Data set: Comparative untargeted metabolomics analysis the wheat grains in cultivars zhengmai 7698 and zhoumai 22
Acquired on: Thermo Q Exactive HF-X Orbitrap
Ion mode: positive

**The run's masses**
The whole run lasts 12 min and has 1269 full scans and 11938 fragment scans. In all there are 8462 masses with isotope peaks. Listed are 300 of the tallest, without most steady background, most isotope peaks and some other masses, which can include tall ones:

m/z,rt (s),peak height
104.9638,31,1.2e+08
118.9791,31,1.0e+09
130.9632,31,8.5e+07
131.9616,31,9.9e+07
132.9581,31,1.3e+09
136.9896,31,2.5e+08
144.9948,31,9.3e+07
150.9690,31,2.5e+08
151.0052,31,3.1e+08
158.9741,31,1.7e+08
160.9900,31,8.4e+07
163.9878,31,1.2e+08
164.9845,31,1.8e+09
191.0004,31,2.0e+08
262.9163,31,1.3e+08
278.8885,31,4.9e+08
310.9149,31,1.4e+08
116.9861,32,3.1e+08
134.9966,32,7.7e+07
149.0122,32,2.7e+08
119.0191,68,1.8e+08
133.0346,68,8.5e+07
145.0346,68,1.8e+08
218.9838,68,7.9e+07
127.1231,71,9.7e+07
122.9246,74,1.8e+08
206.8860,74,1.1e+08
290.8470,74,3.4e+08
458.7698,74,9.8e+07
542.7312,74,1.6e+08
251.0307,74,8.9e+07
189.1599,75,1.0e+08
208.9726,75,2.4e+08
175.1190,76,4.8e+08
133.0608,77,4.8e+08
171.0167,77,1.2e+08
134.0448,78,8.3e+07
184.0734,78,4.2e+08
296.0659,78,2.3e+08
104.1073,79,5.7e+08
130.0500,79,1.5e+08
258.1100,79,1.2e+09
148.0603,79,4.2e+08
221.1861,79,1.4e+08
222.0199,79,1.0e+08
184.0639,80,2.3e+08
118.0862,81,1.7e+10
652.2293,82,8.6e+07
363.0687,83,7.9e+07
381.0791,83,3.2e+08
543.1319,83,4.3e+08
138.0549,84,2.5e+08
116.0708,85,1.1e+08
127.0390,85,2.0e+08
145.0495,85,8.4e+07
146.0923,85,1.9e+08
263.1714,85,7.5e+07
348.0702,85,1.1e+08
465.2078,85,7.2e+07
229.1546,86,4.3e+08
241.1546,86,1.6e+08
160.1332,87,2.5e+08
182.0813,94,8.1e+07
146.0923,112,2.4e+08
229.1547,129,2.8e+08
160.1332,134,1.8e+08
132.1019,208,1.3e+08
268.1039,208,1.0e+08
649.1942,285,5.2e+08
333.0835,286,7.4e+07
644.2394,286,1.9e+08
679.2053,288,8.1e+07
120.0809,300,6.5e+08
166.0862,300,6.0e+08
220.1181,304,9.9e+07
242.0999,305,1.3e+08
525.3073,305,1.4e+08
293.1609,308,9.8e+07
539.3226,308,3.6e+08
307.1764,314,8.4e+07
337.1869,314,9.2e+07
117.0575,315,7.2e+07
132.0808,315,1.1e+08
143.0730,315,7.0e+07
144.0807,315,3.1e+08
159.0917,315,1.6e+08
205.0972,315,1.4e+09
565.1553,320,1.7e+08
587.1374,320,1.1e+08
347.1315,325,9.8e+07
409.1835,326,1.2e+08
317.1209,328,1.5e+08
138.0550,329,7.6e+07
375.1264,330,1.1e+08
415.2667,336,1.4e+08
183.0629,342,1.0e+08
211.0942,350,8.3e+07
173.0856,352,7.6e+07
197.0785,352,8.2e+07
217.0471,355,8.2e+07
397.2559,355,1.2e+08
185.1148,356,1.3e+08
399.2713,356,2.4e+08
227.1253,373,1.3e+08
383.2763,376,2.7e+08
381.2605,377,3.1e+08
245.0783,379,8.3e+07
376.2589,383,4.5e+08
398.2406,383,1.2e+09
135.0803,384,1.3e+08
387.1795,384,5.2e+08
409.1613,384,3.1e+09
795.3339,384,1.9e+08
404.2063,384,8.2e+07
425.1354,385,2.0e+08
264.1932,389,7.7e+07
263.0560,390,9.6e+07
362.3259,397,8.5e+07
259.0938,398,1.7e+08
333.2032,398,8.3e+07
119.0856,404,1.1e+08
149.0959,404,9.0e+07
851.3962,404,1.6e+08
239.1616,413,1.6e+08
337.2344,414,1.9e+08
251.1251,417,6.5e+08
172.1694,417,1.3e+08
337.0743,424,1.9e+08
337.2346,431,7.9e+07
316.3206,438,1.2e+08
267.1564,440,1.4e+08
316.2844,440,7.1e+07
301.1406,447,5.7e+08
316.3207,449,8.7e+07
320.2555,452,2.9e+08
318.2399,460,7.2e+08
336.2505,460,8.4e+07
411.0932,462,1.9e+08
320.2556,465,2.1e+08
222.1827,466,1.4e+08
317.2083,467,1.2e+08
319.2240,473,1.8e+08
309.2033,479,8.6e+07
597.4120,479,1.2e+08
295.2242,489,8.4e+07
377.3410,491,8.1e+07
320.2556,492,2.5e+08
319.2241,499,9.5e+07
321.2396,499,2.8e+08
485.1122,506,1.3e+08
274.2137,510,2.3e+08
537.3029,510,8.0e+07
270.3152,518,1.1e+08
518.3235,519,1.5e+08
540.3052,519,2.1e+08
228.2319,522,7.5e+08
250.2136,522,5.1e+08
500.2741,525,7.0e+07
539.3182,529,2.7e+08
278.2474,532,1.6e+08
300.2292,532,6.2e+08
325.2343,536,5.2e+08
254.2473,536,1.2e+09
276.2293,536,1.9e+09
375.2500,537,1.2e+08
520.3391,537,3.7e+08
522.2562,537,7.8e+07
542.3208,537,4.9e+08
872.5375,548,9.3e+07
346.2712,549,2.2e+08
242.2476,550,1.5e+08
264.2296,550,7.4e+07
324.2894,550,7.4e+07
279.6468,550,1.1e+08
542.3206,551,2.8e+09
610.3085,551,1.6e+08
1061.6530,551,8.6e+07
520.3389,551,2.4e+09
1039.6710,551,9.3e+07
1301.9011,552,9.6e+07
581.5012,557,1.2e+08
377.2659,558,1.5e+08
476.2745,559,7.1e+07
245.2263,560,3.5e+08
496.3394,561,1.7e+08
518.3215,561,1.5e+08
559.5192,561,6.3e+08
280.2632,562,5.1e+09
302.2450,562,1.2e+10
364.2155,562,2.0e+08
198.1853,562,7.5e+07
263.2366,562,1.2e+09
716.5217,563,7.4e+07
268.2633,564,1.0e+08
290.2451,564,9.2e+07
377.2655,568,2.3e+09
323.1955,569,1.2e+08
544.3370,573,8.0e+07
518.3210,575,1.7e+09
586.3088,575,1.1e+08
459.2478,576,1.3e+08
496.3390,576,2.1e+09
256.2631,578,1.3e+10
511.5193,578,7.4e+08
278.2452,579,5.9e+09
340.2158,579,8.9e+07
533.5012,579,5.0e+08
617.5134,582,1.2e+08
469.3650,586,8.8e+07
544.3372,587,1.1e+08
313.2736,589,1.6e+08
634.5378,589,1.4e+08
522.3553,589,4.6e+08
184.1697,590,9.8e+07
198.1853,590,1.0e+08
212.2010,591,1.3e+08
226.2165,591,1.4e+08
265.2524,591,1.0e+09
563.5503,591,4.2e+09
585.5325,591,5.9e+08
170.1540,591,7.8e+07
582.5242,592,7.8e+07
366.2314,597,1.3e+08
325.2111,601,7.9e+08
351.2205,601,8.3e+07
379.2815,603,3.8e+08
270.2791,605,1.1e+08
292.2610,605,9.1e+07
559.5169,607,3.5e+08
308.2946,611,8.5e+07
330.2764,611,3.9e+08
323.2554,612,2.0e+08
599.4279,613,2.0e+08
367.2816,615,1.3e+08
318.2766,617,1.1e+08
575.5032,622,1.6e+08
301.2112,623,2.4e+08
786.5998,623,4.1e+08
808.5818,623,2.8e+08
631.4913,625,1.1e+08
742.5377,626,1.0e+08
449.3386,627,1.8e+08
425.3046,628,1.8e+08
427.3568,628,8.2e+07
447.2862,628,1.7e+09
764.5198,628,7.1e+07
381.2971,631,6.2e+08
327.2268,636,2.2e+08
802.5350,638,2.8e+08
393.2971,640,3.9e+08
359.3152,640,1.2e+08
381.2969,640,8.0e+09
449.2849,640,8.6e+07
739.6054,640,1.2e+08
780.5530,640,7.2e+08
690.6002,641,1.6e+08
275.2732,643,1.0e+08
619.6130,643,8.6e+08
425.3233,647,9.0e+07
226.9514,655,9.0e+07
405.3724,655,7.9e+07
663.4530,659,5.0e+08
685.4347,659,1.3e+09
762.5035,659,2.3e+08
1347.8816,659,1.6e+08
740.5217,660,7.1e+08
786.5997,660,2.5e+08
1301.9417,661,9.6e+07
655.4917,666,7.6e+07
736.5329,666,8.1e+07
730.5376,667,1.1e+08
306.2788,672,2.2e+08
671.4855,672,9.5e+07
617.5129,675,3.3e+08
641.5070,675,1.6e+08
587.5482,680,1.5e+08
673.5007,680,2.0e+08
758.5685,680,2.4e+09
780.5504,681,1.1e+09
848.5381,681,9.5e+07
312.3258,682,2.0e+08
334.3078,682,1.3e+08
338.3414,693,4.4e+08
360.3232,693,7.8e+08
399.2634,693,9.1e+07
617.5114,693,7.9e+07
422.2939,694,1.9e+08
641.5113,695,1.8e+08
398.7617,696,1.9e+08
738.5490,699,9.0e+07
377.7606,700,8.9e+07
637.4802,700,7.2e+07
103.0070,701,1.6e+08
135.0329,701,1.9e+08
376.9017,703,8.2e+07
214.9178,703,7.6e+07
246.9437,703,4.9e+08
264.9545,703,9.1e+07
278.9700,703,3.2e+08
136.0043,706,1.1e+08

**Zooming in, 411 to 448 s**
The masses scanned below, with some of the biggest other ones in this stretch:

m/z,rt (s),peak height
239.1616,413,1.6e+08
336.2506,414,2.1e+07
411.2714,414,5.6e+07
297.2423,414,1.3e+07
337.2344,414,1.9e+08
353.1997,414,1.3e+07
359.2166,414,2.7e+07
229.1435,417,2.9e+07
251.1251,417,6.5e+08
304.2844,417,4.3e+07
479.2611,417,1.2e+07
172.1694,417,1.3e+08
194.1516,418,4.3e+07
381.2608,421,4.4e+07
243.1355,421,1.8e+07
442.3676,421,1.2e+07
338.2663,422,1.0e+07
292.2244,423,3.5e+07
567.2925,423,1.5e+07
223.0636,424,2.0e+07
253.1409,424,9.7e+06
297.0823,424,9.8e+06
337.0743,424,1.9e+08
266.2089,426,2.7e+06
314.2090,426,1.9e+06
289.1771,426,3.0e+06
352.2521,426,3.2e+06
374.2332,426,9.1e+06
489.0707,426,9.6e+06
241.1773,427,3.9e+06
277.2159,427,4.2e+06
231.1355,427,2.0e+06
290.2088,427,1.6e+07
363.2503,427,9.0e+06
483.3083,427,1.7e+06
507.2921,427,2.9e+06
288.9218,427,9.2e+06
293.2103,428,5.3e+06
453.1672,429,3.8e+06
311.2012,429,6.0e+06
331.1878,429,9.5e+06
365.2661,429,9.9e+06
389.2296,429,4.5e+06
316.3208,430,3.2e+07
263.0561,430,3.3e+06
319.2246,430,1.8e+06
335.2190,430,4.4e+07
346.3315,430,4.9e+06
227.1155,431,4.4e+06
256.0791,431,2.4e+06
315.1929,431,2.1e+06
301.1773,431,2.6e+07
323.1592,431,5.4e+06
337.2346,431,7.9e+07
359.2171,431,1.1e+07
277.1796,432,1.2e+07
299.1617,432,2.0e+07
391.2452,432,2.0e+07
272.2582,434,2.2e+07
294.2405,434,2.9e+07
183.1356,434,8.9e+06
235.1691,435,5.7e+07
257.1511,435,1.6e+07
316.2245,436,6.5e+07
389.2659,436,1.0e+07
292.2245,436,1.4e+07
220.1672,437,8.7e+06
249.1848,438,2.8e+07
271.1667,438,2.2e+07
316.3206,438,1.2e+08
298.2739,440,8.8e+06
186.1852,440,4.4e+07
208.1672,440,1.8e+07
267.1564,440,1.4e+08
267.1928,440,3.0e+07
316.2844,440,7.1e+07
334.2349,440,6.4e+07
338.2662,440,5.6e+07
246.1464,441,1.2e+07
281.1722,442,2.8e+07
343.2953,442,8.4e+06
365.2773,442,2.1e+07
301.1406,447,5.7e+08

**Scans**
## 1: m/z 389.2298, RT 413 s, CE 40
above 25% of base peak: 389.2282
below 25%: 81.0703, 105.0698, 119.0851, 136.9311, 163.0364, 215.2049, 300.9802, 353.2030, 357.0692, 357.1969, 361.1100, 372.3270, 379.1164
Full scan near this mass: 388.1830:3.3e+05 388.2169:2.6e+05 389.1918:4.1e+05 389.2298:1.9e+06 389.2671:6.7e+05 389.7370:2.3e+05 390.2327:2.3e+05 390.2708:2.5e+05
Fragments with one fitting formula: 119.0851 C9H11+, 105.0698 C8H9+, 81.0703 C6H9+.

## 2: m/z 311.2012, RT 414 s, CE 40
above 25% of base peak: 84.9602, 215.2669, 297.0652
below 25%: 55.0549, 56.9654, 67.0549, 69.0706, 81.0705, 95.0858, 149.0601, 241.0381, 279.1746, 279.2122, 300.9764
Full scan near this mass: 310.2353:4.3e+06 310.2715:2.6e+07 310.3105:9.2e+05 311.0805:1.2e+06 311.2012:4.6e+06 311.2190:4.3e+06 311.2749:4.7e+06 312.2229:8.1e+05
Fragments with one fitting formula: 95.0858 C7H11+, 81.0705 C6H9+, 69.0706 C5H9+, 67.0549 C5H7+, 55.0549 C4H7+. The spectrum may be mixed.

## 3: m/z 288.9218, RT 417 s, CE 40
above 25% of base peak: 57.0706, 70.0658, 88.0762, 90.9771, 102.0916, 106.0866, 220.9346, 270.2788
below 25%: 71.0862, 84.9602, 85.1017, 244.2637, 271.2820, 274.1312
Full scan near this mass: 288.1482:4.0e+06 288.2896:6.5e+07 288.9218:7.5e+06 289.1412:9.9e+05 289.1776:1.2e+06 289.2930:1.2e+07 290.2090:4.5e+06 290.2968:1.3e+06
Likely inorganic or metal-containing ion. This scan alone may not settle the call. The spectrum may be mixed.

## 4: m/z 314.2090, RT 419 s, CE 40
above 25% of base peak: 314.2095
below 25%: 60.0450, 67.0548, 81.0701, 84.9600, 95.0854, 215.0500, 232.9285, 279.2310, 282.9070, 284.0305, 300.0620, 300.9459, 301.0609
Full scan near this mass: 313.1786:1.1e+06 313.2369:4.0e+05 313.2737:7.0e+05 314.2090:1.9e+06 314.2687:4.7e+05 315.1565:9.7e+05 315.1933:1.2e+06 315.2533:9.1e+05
Fragments with one fitting formula: 95.0854 C7H11+, 81.0701 C6H9+, 67.0548 C5H7+, 60.0450 C2H6NO+.

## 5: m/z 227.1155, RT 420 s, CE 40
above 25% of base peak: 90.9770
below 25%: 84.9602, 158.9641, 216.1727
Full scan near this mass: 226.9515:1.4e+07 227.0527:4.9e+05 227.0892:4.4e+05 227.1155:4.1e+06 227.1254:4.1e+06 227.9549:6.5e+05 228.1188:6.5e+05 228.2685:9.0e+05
Ion formula C12H16N2NaO+; adduct and structure open. This ion alone may not settle the call. Much of the strong signal is not assigned to this ion. The spectrum may be mixed.

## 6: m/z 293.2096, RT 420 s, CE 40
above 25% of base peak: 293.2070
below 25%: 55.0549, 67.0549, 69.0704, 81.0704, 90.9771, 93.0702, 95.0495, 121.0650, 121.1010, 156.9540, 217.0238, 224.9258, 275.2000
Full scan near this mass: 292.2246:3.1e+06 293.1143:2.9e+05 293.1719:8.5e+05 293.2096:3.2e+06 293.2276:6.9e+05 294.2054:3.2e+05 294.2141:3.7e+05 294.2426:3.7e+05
Precursor loses H2O to 275.2000. Fragments with one fitting formula: 121.1010 C9H13+, 95.0495 C6H7O+, 93.0702 C7H9+, 81.0704 C6H9+, 69.0704 C5H9+, 67.0549 C5H7+, 55.0549 C4H7+.

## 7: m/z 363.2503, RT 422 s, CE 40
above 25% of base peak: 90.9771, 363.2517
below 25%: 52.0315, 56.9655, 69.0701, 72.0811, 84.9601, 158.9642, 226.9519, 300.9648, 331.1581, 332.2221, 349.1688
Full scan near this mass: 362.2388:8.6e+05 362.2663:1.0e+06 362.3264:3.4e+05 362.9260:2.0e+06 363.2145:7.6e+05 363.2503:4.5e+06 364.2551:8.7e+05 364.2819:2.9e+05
Ion formula C20H36NaO4+; adduct and structure open. This ion alone may not settle the call.

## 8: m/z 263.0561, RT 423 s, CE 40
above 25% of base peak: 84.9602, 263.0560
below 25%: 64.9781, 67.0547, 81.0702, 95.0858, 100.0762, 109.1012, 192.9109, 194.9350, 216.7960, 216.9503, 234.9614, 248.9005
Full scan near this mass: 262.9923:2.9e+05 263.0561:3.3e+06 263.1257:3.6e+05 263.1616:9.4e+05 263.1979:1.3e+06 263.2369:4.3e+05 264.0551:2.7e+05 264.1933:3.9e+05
Fragments with one fitting formula: 100.0762 C5H10NO+, 67.0547 C5H7+. The spectrum may be mixed.

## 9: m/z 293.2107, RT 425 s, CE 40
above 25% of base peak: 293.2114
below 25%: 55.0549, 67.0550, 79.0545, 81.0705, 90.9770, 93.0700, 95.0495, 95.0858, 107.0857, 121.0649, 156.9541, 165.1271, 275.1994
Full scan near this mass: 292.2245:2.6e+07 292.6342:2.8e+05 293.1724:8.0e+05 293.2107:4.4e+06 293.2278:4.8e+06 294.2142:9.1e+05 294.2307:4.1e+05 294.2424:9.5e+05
Ion formula C18H29O3+; adduct and structure open.
Assigned peaks: 55.0549 C4H7+; 67.0550 C5H7+; 79.0545 C6H7+; 81.0705 C6H9+; 93.0700 C7H9+; 95.0495 C6H7O+; 95.0858 C7H11+; 107.0857 C8H11+; 121.0649 C8H9O+; 165.1271 C11H17O+; 293.2114 C18H29O3+ (precursor)

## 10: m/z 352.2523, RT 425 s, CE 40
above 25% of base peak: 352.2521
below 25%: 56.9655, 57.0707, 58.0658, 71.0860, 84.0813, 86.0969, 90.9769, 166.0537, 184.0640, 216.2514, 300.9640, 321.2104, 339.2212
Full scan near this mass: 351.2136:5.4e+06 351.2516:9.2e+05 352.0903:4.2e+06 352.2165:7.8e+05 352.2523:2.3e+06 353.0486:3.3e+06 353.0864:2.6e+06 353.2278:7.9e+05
Likely dodecyl-(2-hydroxy-3-sulfopropyl)-dimethylazanium, CCCCCCCCCCCC[N+](C)(C)CC(O)CS(=O)(=O)[O-] or a close isomer (C17H37NO4S, [M+H]+). This ion alone may not settle the call. The spectrum may be mixed.
Assigned peaks: 57.0707 C4H9+; 58.0658 C3H8N+; 71.0860 C5H11+; 84.0813 C5H10N+; 86.0969 C5H12N+; 166.0537 C5H12NO3S+; 184.0640 C5H14NO4S+; 321.2104 C16H33O4S+ loss of CH5N; 352.2521 C17H38NO4S+ (precursor)

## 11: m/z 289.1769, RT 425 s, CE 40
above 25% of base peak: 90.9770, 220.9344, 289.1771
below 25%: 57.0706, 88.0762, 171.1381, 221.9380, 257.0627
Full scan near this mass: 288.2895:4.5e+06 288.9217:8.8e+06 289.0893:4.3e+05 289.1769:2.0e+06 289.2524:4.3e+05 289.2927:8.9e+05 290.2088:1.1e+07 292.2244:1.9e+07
Best ion formula, uncertain: C16H26NaO3+. This ion alone may not settle the call. Much of the strong signal is not assigned to this ion. The spectrum may be mixed.

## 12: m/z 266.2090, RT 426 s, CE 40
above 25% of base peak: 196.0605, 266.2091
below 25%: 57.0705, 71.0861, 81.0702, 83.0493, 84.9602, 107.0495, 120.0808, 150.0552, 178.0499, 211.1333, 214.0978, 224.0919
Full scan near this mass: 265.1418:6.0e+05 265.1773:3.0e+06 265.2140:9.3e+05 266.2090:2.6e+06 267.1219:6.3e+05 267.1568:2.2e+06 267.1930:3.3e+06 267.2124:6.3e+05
Fragments with one fitting formula: 57.0705 C4H9+.

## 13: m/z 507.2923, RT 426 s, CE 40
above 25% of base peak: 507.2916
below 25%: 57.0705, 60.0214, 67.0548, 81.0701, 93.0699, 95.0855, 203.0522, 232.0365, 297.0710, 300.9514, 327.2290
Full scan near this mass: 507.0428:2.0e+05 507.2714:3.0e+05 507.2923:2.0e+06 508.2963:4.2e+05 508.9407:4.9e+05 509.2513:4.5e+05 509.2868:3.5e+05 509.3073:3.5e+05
Likely formula C26H44O8 ([M+Na]+, ion C26H44NaO8+). Likely class: Prenol lipids.
Assigned peaks: 57.0705 C4H9+; 67.0548 C5H7+; 81.0701 C6H9+; 93.0699 C7H9+; 95.0855 C7H11+; 203.0522 C6H12NaO6+; 327.2290 C20H32NaO2+; 507.2916 C26H44NaO8+ (precursor)

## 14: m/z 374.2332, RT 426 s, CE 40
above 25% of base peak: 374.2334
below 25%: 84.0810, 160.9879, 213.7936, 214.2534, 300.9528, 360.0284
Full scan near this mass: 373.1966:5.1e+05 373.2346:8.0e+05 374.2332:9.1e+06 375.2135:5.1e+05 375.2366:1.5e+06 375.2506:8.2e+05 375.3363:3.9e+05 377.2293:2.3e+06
Comes out with scan 10, and together they fit one molecule, C17H37NO4S, as [M+H]+ there and [M+Na]+ here. Likely dodecyl-(2-hydroxy-3-sulfopropyl)-dimethylazanium, CCCCCCCCCCCC[N+](C)(C)CC(O)CS(=O)(=O)[O-] or a close isomer (C17H37NO4S, [M+Na]+).
Assigned peaks: 84.0810 C5H10N+; 160.9879 C3H6NaO4S+; 214.2534 C14H32N+; 374.2334 C17H37NNaO4S+ (precursor)

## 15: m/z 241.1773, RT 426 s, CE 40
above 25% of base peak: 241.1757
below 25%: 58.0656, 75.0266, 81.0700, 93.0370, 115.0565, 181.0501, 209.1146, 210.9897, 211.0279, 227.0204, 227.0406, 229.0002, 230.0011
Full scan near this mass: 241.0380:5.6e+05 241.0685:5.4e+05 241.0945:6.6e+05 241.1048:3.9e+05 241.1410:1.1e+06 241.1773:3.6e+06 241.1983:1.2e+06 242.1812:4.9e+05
No annotation. The spectrum may be mixed.

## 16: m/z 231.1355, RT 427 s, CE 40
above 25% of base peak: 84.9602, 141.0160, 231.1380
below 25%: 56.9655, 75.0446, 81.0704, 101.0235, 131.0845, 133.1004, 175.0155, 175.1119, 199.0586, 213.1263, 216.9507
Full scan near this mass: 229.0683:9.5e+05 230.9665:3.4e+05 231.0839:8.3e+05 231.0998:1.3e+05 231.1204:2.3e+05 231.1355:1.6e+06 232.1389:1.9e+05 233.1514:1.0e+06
Precursor loses H2O to 213.1263. Fragments with one fitting formula: 101.0235 C4H5O3+, 81.0704 C6H9+, 75.0446 C3H7O2+.

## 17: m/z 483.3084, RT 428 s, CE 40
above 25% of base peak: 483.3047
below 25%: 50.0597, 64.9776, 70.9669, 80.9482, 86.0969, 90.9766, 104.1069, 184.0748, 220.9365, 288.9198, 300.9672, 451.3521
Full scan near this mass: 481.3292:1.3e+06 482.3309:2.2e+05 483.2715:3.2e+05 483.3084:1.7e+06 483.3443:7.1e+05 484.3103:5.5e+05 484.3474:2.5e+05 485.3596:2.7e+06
Fragments with one fitting formula: 104.1069 C5H14NO+, 86.0969 C5H12N+.

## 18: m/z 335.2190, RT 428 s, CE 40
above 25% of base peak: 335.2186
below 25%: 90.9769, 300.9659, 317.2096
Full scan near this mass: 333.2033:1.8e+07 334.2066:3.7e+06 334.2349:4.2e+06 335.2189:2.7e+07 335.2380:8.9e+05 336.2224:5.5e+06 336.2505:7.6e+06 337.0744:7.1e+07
Best ion formula, uncertain: C18H32NaO4+.

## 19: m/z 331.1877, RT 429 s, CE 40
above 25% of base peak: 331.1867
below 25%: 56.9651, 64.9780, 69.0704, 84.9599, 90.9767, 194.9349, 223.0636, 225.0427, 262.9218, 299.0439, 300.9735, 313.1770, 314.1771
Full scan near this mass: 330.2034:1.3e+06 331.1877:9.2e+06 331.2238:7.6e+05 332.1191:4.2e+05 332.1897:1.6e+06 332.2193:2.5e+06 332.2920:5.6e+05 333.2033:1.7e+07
Precursor loses H2O to 313.1770. Fragments with one fitting formula: 69.0704 C5H9+.

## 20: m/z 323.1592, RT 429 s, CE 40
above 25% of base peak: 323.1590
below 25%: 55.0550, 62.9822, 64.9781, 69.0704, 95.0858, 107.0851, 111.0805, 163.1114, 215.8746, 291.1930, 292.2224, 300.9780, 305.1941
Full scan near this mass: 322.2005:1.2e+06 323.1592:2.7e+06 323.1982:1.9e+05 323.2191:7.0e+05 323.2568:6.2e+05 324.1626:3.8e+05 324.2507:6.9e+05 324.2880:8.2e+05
Fragments with one fitting formula: 107.0851 C8H11+, 95.0858 C7H11+, 69.0704 C5H9+, 55.0550 C4H7+.

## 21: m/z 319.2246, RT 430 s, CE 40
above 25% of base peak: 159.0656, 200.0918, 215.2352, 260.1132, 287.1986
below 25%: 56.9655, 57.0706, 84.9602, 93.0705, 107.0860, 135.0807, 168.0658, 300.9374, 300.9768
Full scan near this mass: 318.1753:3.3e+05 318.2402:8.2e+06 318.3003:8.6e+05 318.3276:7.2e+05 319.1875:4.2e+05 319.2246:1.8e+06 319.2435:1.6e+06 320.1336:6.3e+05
Precursor loses CH4O to 287.1986. Fragments with one fitting formula: 107.0860 C8H11+, 93.0705 C7H9+, 57.0706 C4H9+. The spectrum may be mixed.

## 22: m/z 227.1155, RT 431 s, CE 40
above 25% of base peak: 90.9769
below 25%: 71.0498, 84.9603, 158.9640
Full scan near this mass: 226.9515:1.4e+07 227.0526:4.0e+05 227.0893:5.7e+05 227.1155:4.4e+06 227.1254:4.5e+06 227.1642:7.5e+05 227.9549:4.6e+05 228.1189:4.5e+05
Ion formula C12H16N2NaO+; adduct and structure open. This ion alone may not settle the call. Much of the strong signal is not assigned to this ion. The spectrum may be mixed.

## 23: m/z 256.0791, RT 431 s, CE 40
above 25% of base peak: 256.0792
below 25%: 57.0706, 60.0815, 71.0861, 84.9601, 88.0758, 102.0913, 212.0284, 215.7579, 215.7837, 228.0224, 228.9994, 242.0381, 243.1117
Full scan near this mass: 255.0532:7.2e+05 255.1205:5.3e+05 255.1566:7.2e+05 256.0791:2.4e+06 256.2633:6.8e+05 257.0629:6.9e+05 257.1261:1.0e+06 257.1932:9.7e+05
Fragments with one fitting formula: 88.0758 C4H10NO+, 71.0861 C5H11+, 60.0815 C3H10N+, 57.0706 C4H9+.

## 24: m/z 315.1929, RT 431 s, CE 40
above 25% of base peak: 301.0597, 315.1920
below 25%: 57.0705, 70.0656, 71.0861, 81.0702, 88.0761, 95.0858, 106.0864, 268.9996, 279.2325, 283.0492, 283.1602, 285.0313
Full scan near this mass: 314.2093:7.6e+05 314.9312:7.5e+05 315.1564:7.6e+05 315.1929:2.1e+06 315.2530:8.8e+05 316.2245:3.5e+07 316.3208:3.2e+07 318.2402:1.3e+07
Fragments with one fitting formula: 106.0864 C4H12NO2+, 95.0858 C7H11+, 88.0761 C4H10NO+, 81.0702 C6H9+, 71.0861 C5H11+, 70.0656 C4H8N+, 57.0705 C4H9+. The spectrum may be mixed.

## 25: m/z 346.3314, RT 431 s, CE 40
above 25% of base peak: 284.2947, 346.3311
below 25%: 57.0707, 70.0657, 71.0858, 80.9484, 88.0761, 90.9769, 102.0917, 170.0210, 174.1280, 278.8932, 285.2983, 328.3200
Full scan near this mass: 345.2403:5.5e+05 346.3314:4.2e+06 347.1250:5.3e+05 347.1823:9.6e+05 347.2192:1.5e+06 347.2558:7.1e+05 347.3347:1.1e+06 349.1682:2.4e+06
[M+H]+ of C20H43NO3; a weak lead is 2-[2-(2-hydroxyethoxy)ethyl-tetradecylamino]ethanol, CCCCCCCCCCCCCCN(CCO)CCOCCO or something close to it.
Assigned peaks: 57.0707 C4H9+; 70.0657 C4H8N+; 71.0858 C5H11+; 88.0761 C4H10NO+; 102.0917 C5H12NO+; 284.2947 C18H38NO+ loss of C2H6O2; 346.3311 C20H44NO3+ (precursor)

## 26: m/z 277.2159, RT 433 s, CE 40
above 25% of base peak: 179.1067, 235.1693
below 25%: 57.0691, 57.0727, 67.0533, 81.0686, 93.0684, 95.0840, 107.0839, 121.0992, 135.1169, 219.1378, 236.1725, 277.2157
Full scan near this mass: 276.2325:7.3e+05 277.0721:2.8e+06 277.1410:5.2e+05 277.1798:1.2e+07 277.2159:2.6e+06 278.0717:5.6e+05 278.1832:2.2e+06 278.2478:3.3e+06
Tentatively the lipid FA 18:3;O (C18H30O3, [M+H-H2O]+). This scan alone may not settle the call. The spectrum may be mixed.
Assigned peaks: 57.0691 C4H9+; 179.1067 C11H15O2+ loss of C7H14; 219.1378 C14H19O2+ loss of C4H10; 235.1693 C15H23O2+ loss of C3H6; 277.2157 C18H29O2+ (precursor)

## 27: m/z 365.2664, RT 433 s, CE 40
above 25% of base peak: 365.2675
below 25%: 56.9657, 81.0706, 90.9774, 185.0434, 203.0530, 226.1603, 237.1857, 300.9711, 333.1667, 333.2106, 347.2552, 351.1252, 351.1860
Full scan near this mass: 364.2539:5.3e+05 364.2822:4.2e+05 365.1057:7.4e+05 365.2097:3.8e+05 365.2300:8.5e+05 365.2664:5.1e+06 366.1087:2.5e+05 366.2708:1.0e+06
Fragments with one fitting formula: 81.0706 C6H9+.

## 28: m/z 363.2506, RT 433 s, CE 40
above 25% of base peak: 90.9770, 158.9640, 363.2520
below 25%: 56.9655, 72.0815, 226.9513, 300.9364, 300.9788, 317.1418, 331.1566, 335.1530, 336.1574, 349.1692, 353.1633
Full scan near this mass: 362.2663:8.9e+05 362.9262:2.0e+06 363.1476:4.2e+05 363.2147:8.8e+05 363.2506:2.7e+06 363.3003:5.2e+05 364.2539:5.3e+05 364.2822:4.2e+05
Ion formula C20H36NaO4+; adduct and structure open. This ion alone may not settle the call. Much of the strong signal is not assigned to this ion. The spectrum may be mixed.

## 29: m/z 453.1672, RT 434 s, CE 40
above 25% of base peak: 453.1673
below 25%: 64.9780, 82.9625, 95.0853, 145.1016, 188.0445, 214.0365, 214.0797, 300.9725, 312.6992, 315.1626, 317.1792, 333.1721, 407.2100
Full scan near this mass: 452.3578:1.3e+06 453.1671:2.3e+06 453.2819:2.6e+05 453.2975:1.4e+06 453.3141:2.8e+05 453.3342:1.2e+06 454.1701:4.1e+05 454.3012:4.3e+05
Best ion formula, uncertain: C24H30KO6+. This ion alone may not settle the call. The spectrum may be mixed.

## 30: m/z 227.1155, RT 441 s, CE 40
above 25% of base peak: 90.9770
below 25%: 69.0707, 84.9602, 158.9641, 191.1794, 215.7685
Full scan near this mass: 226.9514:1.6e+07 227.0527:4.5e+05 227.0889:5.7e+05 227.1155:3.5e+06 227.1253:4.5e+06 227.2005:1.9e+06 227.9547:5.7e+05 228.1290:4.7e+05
Ion formula C12H16N2NaO+; adduct and structure open. This ion alone may not settle the call. Much of the strong signal is not assigned to this ion. The spectrum may be mixed.

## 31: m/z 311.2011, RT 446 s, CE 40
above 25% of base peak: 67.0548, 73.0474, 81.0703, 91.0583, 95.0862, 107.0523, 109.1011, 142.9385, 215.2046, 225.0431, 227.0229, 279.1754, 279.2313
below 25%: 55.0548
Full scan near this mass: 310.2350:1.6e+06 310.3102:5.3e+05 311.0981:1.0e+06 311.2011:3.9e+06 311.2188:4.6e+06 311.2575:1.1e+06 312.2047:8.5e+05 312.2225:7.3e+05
Best ion formula, uncertain: C21H27O2+. The call may need more than this one scan. The spectrum may be mixed.

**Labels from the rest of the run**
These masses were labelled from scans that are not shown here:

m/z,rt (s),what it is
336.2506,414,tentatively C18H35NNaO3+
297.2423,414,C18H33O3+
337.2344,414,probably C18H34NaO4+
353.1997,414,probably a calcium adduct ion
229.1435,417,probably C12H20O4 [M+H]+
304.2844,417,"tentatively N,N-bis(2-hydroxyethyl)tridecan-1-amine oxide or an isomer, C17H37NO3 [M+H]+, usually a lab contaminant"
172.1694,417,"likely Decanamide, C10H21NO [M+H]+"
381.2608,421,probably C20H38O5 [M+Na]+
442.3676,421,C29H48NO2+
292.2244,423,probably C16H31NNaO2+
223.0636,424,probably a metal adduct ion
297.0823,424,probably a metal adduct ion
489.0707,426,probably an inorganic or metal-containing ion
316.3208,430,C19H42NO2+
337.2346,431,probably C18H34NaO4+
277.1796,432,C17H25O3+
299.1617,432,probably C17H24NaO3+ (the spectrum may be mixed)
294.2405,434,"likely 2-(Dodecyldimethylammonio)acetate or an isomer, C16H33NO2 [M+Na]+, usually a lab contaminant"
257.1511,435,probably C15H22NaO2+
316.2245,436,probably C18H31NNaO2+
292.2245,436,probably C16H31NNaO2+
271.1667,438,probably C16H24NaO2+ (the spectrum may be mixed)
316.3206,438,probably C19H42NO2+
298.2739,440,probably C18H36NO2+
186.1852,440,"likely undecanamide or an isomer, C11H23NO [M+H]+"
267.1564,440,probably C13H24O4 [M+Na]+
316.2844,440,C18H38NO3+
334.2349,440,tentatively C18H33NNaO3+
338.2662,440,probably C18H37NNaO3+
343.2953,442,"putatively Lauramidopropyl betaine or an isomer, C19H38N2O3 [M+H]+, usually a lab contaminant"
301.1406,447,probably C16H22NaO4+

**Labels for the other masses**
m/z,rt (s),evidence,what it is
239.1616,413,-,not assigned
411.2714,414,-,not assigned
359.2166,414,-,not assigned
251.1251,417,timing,probably [M+Na]+ of the molecule that gives 229.1435 (C12H20O4)
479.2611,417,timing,probably [2M+Na]+ of the molecule that gives 229.1435 (C12H20O4)
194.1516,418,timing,probably [M+Na]+ of the molecule that gives 172.1694 (likely Decanamide)
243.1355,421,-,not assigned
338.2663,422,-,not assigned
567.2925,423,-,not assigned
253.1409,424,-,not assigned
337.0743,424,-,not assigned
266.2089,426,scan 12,not assigned
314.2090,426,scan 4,not assigned
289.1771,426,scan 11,tentatively C16H26NaO3+ (the spectrum may be mixed)
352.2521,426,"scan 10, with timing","probably [M+H]+ of the molecule that gives 374.2332 (C17H37NO4S), usually a lab contaminant"
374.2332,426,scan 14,"likely dodecyl-(2-hydroxy-3-sulfopropyl)-dimethylazanium or an isomer, C17H37NO4S [M+Na]+, usually a lab contaminant"
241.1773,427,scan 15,not assigned
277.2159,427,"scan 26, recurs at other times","tentatively FA 18:3;O, C18H30O3 [M+H-H2O]+ (the spectrum may be mixed) (perhaps background, or a peak's tail)"
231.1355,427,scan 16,not assigned
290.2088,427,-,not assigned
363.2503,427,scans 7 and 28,probably C20H36NaO4+
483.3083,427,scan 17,not assigned
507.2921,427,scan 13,probably C26H44O8 [M+Na]+
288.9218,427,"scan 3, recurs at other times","probably an inorganic or metal-containing ion (perhaps background, or a peak's tail)"
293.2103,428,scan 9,C18H29O3+
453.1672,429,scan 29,tentatively C24H30KO6+ (the spectrum may be mixed)
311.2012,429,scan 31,tentatively C21H27O2+ (the spectrum may be mixed)
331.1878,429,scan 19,not assigned
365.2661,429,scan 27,not assigned
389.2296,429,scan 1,not assigned
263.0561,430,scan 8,not assigned
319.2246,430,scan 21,not assigned
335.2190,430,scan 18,tentatively C18H32NaO4+
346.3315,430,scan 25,"tentatively 2-[2-(2-hydroxyethoxy)ethyl-tetradecylamino]ethanol or an isomer, C20H43NO3 [M+H]+, usually a lab contaminant"
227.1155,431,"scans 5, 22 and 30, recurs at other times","probably C12H16N2NaO+ (the spectrum may be mixed) (perhaps background, or a peak's tail)"
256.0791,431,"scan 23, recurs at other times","not assigned (perhaps background, or a peak's tail)"
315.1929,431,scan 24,not assigned
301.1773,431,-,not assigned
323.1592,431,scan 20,not assigned
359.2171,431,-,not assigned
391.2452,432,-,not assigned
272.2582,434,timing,"probably [M+H]+ of the molecule that gives 294.2405 (likely 2-(Dodecyldimethylammonio)acetate or an isomer), usually a lab contaminant"
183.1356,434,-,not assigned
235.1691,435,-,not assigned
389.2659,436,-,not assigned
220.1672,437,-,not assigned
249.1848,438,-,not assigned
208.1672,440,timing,probably [M+Na]+ of the molecule that gives 186.1852 (likely undecanamide or an isomer)
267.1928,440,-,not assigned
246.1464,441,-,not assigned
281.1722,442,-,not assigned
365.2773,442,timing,"probably [M+Na]+ of the molecule that gives 343.2953 (putatively Lauramidopropyl betaine or an isomer), usually a lab contaminant"

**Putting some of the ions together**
- At 417 s, 3 masses probably come from one molecule, C12H20O4: 229.1435 [M+H]+, 251.1251 [M+Na]+ and 479.2611 [2M+Na]+.
- At 417 s, 2 masses probably come from one molecule, likely Decanamide (C10H21NO): 172.1694 [M+H]+ and 194.1516 [M+Na]+.
- At 426 s, 2 masses probably come from one molecule, likely dodecyl-(2-hydroxy-3-sulfopropyl)-dimethylazanium or an isomer (C17H37NO4S), usually a lab contaminant: 374.2332 [M+Na]+ and 352.2521 [M+H]+.
- At 434 s, 2 masses probably come from one molecule, likely 2-(Dodecyldimethylammonio)acetate or an isomer (C16H33NO2), usually a lab contaminant: 294.2405 [M+Na]+ and 272.2582 [M+H]+.
- At 440 s, 2 masses probably come from one molecule, likely undecanamide or an isomer (C11H23NO): 186.1852 [M+H]+ and 208.1672 [M+Na]+.
- At 442 s, 2 masses probably come from one molecule, putatively Lauramidopropyl betaine or an isomer (C19H38N2O3), usually a lab contaminant: 343.2953 [M+H]+ and 365.2773 [M+Na]+.